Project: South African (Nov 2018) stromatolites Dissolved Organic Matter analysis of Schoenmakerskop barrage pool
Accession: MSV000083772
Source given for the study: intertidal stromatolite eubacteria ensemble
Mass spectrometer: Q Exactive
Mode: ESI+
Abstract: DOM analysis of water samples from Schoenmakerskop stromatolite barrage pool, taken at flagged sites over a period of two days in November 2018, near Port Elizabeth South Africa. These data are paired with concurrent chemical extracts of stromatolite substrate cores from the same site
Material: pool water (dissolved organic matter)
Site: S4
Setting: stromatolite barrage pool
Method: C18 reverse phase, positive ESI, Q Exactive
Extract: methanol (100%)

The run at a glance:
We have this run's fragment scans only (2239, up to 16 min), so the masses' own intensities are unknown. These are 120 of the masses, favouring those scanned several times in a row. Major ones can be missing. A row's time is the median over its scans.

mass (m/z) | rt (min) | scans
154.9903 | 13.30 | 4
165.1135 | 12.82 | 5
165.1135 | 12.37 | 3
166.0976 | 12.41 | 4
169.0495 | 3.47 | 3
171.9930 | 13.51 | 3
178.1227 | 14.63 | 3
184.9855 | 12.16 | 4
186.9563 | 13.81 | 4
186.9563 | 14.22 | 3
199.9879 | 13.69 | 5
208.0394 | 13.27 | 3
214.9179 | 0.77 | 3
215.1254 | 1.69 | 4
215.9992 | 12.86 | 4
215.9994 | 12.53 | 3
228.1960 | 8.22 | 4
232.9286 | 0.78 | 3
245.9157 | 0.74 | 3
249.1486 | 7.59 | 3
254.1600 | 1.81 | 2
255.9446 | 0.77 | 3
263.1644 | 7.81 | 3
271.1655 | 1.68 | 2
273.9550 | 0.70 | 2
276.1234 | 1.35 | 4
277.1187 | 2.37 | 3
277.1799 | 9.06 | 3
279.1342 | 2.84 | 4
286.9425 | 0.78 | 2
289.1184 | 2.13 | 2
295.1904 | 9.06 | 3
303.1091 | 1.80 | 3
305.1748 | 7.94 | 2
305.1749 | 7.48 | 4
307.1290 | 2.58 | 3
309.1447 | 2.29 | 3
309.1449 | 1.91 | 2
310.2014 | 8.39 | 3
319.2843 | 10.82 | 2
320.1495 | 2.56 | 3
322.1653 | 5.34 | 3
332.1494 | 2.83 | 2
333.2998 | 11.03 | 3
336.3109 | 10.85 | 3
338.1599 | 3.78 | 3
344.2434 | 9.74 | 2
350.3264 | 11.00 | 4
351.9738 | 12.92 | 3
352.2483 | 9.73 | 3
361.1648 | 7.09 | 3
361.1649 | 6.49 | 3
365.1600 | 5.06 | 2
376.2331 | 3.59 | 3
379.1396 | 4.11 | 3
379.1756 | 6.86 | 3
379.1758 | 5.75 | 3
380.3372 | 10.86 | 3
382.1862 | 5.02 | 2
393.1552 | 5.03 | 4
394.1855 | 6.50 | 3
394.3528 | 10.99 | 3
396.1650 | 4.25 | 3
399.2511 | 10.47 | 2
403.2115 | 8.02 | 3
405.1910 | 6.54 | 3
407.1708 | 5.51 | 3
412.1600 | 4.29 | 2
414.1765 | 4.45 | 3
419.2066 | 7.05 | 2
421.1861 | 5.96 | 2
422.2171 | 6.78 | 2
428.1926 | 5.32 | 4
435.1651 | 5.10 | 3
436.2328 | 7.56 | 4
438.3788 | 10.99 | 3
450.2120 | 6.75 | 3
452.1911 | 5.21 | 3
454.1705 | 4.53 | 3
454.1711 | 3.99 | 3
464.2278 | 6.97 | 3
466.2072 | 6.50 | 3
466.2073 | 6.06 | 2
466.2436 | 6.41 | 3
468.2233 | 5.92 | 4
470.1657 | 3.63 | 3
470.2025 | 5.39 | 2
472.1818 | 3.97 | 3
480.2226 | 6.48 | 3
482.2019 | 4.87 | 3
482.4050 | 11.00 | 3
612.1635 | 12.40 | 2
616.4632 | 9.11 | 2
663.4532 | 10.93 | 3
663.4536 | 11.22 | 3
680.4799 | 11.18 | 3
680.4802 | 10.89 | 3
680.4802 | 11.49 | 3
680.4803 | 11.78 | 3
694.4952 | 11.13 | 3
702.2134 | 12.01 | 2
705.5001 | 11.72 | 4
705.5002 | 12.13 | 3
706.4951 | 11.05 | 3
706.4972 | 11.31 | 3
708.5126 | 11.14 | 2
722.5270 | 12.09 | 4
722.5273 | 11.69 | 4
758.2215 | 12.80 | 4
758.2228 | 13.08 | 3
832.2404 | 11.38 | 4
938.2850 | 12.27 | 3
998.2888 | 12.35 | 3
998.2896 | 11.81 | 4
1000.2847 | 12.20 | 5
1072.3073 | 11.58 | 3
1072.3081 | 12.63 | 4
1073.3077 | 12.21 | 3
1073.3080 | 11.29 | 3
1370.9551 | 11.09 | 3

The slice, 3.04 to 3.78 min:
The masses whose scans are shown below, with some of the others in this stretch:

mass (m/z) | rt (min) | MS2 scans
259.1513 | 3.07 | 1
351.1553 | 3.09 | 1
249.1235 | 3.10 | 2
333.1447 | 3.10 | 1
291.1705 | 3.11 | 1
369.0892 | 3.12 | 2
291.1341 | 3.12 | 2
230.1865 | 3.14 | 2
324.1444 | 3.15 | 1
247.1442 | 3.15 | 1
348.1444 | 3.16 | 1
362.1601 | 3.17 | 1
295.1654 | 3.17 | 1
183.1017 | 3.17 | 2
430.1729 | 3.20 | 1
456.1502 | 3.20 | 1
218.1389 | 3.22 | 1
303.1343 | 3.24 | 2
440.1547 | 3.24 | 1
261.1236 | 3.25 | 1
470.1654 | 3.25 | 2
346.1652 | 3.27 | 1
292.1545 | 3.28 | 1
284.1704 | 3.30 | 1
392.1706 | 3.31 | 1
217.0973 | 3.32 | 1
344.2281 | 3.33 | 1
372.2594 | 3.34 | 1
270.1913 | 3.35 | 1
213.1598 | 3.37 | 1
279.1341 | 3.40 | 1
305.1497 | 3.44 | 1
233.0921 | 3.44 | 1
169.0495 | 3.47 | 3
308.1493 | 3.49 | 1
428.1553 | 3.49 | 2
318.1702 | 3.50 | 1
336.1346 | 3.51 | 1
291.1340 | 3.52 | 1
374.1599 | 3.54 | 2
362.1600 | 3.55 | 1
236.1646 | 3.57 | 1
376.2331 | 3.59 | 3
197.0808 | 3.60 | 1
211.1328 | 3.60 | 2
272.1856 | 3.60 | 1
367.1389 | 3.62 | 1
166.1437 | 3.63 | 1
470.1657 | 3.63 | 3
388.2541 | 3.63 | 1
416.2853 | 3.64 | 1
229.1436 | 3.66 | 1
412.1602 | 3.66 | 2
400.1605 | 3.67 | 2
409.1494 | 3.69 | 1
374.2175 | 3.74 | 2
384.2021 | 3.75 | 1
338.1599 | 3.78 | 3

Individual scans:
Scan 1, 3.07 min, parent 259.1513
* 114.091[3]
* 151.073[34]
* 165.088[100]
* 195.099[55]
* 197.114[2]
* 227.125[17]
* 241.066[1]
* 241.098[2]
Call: C9H19N6O3+; most likely C9H18N6O3 as [M+H]+. No structure assigned. Likely class: Triazines.
Peaks: 165.088 C6H9N6+; 195.099 C7H11N6O+; 227.125 C8H15N6O2+ (loss of CH4O)
Chance of each structure for C9H18N6O3 [M+H]+: COCNc1nc(NCOC)nc(NCOC)n1 0.45; COCNc1nc(N)nc(N(COC)COC)n1 0.24; something else 0.31

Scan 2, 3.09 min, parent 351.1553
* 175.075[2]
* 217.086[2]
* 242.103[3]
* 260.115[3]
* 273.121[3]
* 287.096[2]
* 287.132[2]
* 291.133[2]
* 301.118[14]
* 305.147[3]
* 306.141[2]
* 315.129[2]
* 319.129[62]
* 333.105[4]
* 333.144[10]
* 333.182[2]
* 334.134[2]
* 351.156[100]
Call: C17H23N2O6+; most likely C17H22N2O6 as [M+H]+. No structure assigned.
Peaks: 242.103 C11H16NO5+; 301.118 C16H17N2O4+; 319.129 C16H19N2O5+ (loss of CH4O); 333.144 C17H21N2O5+ (loss of H2O); 351.156 precursor

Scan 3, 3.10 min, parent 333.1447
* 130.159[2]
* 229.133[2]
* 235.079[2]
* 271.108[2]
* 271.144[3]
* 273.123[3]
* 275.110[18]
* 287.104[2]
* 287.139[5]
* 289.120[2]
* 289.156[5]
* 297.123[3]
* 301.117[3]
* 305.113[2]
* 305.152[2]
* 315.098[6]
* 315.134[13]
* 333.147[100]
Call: Elutes with scan 2, and together they fit one molecule, C17H22N2O6, as [M+H]+ there and [M+H-H2O]+ here. Going by this scan only: Mass differences fit H2O to 315.134, 2 H2O to 297.123, CO2 to 289.156, CH2O2 to 287.139. By mass alone: 130.159 C8H20N+.

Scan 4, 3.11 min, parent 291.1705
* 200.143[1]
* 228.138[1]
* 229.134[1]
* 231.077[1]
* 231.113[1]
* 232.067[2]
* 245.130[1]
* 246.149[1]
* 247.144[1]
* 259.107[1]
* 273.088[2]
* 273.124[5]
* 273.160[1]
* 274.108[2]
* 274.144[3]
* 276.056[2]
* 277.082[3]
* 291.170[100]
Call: Best ion formula, uncertain: C16H23N2O3+. The call may need more than this one scan.

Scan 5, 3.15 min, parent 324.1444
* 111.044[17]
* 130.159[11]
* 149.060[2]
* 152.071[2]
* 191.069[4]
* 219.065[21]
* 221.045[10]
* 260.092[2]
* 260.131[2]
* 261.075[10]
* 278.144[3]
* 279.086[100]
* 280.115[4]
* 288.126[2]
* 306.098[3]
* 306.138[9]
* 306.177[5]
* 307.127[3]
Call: Best ion formula, uncertain: C16H22NO6+.
Peaks: 111.044 C6H7O2+; 219.065 C12H11O4+; 221.045 C11H9O5+; 261.075 C14H13O5+; 279.086 C14H15O6+ (loss of C2H7N)

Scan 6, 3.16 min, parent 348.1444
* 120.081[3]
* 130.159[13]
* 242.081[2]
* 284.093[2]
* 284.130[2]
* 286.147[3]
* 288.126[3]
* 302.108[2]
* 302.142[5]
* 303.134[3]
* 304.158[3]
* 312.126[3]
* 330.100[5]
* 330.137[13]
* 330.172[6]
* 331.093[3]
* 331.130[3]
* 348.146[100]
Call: By mass alone: 130.159 C8H20N+, 120.081 C8H10N+. Often a marker: 120.081 (phenylalanine immonium); isomers are possible.

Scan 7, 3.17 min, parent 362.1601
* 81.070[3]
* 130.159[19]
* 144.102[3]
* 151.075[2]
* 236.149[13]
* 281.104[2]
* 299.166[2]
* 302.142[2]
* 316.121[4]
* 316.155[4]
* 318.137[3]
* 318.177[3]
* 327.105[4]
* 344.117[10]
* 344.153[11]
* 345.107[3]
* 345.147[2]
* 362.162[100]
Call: Mass differences fit CH2O2 to 316.155. By mass alone: 151.075 C9H11O2+, 144.102 C7H14NO2+, 130.159 C8H20N+, 81.070 C6H9+.

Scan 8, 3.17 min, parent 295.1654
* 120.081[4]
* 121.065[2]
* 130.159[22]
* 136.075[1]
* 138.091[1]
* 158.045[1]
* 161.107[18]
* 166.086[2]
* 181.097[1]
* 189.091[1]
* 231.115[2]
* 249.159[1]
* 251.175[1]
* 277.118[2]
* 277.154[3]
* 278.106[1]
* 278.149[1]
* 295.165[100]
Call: Best ion formula, uncertain: C15H23N2O4+.
Peaks: 120.081 C8H10N+; 121.065 C8H9O+; 138.091 C8H12NO+; 161.107 C10H13N2+; 166.086 C9H12NO2+; 181.097 C9H13N2O2+; 249.159 C14H21N2O2+ (loss of CH2O2); 277.154 C15H21N2O3+ (loss of H2O); 295.165 precursor

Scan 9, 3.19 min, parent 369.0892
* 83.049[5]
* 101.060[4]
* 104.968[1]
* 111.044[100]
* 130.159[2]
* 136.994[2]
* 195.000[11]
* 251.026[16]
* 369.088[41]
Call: Candidate ion formulas, none certain: C20H18O5P+ 0.72. If right, neutral C20H17O5P, [M+H]+. Assuming C20H18O5P+: fragment formulas: 111.044 C6H7O2+, 83.049 C5H7O+.

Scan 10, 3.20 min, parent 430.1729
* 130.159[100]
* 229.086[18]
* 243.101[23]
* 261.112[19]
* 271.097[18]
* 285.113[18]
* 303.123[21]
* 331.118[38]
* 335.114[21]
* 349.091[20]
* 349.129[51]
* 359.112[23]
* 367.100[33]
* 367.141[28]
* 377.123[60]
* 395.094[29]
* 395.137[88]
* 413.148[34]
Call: Ion formula C19H28NO10+; adduct and structure open.
Peaks: 229.086 C14H13O3+; 261.112 C15H17O4+; 271.097 C16H15O4+; 285.113 C17H17O4+; 303.123 C17H19O5+; 331.118 C18H19O6+; 349.091 C17H17O8+; 349.129 C18H21O7+; 359.112 C19H19O7+; 377.123 C19H21O8+ (loss of 2 H2O + NH3)

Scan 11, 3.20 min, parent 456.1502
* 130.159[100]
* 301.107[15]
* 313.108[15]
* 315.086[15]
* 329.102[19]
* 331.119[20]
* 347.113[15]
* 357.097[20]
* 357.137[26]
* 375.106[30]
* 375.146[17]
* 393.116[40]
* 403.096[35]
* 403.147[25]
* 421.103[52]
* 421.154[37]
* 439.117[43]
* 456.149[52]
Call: Best ion formula, uncertain: C20H26NO11+.
Peaks: 301.107 C17H17O5+; 313.108 C18H17O5+; 315.086 C17H15O6+; 329.102 C18H17O6+; 347.113 C18H19O7+; 357.097 C19H17O7+; 375.106 C19H19O8+; 403.147 C17H25NO10+•; 456.149 precursor

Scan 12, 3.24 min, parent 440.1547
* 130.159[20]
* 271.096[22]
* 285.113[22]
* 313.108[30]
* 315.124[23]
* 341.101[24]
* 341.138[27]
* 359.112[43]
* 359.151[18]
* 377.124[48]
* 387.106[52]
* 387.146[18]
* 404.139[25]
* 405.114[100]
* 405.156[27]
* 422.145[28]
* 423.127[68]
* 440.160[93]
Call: Mass differences fit NH3 to 423.127, H2O to 422.145. By mass alone: 130.159 C8H20N+.

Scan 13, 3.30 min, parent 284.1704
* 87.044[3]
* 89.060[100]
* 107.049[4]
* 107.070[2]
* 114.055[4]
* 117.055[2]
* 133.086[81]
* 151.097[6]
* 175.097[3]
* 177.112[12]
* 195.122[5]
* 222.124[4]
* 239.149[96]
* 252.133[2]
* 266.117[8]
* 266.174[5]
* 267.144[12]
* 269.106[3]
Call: C11H26NO7+; most likely C11H22O7 as [M+NH4]+. No structure assigned.
Peaks: 89.060 C4H9O2+; 133.086 C6H13O3+; 151.097 C6H15O4+; 177.112 C8H17O4+; 195.122 C8H19O5+ (loss of C3H7NO2); 239.149 C10H23O6+ (loss of CH3NO); 267.144 C11H23O7+ (loss of NH3)
Chance of each structure for C11H22O7 [M+NH4]+: O=COCCOCCOCCOCCOCCO (in silico) 0.21; something else 0.79

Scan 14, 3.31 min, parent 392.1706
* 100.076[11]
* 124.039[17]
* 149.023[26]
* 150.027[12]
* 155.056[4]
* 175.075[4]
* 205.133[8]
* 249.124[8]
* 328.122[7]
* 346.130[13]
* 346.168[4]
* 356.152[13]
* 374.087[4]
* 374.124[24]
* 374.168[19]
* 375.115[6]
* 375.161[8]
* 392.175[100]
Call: By mass alone: 124.039 C6H6NO2+, 100.076 C5H10NO+.

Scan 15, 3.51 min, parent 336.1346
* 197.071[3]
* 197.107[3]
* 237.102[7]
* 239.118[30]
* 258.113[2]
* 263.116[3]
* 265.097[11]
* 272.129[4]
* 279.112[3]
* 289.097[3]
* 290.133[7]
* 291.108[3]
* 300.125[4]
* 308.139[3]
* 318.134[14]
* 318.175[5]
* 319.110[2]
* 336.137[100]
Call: Mass differences fit CO to 308.139.

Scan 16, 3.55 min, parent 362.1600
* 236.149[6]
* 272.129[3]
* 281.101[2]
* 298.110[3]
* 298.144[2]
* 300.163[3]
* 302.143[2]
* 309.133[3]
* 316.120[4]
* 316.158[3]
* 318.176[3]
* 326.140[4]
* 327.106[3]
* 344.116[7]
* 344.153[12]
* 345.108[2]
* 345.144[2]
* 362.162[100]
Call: Best ion formula, uncertain: C19H24NO6+. This scan alone may not settle the call.

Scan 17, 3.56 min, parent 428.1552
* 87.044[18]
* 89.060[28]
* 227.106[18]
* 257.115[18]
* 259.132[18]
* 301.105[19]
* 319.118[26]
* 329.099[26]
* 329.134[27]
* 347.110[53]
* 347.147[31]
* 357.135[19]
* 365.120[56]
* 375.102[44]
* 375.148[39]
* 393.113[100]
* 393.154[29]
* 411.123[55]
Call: Ion formula C19H26NO10+; adduct and structure open. This scan alone may not settle the call.

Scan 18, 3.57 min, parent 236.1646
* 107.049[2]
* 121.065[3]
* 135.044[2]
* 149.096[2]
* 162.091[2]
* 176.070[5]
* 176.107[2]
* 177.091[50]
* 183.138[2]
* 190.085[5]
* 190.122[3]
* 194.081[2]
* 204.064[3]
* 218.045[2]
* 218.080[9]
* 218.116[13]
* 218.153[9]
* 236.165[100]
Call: Best ion formula, uncertain: C14H22NO2+.
Peaks: 121.065 C8H9O+; 135.044 C8H7O2+; 149.096 C10H13O+ (loss of C4H9NO); 177.091 C11H13O2+ (loss of C3H9N); 190.122 C12H16NO+ (loss of C2H6O); 218.153 C14H20NO+ (loss of H2O); 236.165 precursor

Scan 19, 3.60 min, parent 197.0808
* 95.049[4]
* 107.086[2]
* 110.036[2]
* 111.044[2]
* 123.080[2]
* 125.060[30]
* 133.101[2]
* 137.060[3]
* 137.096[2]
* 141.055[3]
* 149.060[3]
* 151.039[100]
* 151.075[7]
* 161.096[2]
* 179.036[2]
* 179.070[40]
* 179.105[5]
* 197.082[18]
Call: [M+H]+ of C10H12O4; best candidate, uncertain: beta-Hydroxypropiovanillone, COc1cc(C(=O)CCO)ccc1O. Likely class: Organooxygen compounds.
Peaks: 95.049 C6H7O+; 125.060 C7H9O2+ (loss of C3H4O2); 151.039 C8H7O3+ (loss of C2H6O); 151.075 C9H11O2+ (loss of CH2O2); 179.070 C10H11O3+ (loss of H2O); 197.082 precursor
Chance of each structure for C10H12O4 [M+H]+: beta-Hydroxypropiovanillone, COc1cc(C(=O)CCO)ccc1O 0.59; 3-hydroxy-1-(3-hydroxy-4-methoxyphenyl)propan-1-one, COc1ccc(C(=O)CCO)cc1O 0.03; something else 0.38

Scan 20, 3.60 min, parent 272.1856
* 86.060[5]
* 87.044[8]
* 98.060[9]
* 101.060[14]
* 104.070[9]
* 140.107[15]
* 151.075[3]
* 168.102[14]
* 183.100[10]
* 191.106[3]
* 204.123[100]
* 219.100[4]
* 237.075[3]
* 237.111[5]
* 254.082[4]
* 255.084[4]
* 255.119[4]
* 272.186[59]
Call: Best ion formula, uncertain: C14H26NO4+.
Peaks: 86.060 C4H8NO+; 87.044 C4H7O2+; 98.060 C5H8NO+; 101.060 C5H9O2+; 104.070 C4H10NO2+; 140.107 C8H14NO+; 168.102 C9H14NO2+; 204.123 C9H18NO4+ (loss of C5H8); 272.186 precursor

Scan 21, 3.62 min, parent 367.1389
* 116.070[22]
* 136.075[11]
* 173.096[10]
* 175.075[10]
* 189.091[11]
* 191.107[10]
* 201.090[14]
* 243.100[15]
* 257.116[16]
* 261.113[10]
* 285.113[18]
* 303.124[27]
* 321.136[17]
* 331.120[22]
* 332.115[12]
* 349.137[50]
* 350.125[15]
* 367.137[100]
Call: Best ion formula, uncertain: C18H23O8+.
Peaks: 173.096 C12H13O+; 175.075 C11H11O2+; 189.091 C12H13O2+; 191.107 C12H15O2+; 201.090 C13H13O2+; 257.116 C16H17O3+; 261.113 C15H17O4+; 285.113 C17H17O4+; 367.137 precursor

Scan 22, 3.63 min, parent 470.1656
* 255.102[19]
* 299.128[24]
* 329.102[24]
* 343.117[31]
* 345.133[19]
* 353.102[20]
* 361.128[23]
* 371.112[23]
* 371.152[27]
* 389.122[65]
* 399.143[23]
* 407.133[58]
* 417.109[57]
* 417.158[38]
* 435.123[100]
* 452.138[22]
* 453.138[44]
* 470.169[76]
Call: Mass differences fit NH3 to 453.138.

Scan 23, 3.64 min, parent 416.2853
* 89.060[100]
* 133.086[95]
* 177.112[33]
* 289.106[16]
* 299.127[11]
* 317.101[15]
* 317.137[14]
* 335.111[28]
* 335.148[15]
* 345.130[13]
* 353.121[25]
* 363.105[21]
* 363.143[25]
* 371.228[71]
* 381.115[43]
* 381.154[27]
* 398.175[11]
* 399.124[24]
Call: C18H42NO9+; most likely C18H38O9 as [M+NH4]+. No structure assigned.

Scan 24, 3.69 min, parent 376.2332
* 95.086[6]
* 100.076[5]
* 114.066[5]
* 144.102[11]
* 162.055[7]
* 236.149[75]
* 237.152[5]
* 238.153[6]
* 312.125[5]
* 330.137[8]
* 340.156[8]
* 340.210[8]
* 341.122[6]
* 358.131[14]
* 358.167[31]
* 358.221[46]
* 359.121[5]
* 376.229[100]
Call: Mass differences fit H2O to 358.221. By mass alone: 144.102 C7H14NO2+, 114.066 C4H8N3O+, 100.076 C5H10NO+, 95.086 C7H11+.

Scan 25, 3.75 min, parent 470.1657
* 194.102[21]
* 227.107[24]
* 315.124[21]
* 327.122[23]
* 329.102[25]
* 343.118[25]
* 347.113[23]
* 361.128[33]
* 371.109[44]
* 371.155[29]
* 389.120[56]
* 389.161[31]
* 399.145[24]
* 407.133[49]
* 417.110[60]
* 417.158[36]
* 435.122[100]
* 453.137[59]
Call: Best ion formula, uncertain: C21H28NO11+.

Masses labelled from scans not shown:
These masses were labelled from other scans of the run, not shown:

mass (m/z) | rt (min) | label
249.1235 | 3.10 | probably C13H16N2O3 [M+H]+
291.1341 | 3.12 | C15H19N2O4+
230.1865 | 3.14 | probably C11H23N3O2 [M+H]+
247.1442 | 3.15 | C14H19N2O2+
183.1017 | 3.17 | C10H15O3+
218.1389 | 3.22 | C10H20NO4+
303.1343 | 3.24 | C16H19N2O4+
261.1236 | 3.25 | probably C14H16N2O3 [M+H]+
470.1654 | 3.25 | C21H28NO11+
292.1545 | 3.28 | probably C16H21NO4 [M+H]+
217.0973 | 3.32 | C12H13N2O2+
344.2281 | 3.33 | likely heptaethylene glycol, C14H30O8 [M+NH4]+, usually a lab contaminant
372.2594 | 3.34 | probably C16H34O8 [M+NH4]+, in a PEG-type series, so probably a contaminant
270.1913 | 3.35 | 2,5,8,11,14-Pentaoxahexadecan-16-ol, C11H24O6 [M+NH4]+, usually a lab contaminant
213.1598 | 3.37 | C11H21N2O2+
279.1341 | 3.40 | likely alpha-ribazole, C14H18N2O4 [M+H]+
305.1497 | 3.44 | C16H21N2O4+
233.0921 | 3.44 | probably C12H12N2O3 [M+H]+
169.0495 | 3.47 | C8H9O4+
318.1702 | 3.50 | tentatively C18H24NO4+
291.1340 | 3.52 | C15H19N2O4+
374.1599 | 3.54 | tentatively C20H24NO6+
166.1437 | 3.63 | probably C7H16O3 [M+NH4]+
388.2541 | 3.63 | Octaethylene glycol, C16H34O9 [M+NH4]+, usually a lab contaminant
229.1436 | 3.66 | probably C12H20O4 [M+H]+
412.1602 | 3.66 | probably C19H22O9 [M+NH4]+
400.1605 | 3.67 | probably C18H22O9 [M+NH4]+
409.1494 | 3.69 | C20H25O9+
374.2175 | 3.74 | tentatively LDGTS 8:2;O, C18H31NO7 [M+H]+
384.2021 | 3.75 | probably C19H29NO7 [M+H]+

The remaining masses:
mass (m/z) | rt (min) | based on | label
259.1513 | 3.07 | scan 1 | probably C9H18N6O3 [M+H]+
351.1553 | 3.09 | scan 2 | probably C17H22N2O6 [M+H]+
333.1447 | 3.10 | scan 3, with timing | probably [M+H-H2O]+ of the molecule that gives 351.1553 (C17H22N2O6)
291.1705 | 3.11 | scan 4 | tentatively C16H23N2O3+
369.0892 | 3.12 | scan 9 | unknown
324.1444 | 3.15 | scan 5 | tentatively C16H22NO6+
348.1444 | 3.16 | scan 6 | unknown
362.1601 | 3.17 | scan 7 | unknown
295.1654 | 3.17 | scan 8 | tentatively C15H23N2O4+
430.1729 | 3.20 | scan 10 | C19H28NO10+
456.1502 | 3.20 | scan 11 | tentatively C20H26NO11+
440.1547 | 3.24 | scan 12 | unknown
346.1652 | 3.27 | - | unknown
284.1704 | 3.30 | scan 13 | probably C11H22O7 [M+NH4]+
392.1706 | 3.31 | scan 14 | unknown
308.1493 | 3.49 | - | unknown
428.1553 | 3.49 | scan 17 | probably C19H26NO10+
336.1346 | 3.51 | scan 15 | unknown
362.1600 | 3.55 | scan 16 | tentatively C19H24NO6+
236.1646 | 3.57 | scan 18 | tentatively C14H22NO2+
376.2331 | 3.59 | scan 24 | unknown
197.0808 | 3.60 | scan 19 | tentatively beta-Hydroxypropiovanillone, C10H12O4 [M+H]+
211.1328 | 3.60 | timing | probably [M+H-H2O]+ of the molecule that gives 229.1436 (C12H20O4)
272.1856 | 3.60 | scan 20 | tentatively C14H26NO4+
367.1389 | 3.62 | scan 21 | tentatively C18H23O8+
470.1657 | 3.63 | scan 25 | tentatively C21H28NO11+
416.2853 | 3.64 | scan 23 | probably C18H38O9 [M+NH4]+, in a PEG-type series, so probably a contaminant
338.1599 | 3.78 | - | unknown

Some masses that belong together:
- At 3.09 min, 2 masses probably come from one molecule, C17H22N2O6: 351.1553 [M+H]+ and 333.1447 [M+H-H2O]+.
- At 3.66 min, 2 masses probably come from one molecule, C12H20O4: 229.1436 [M+H]+ and 211.1328 [M+H-H2O]+.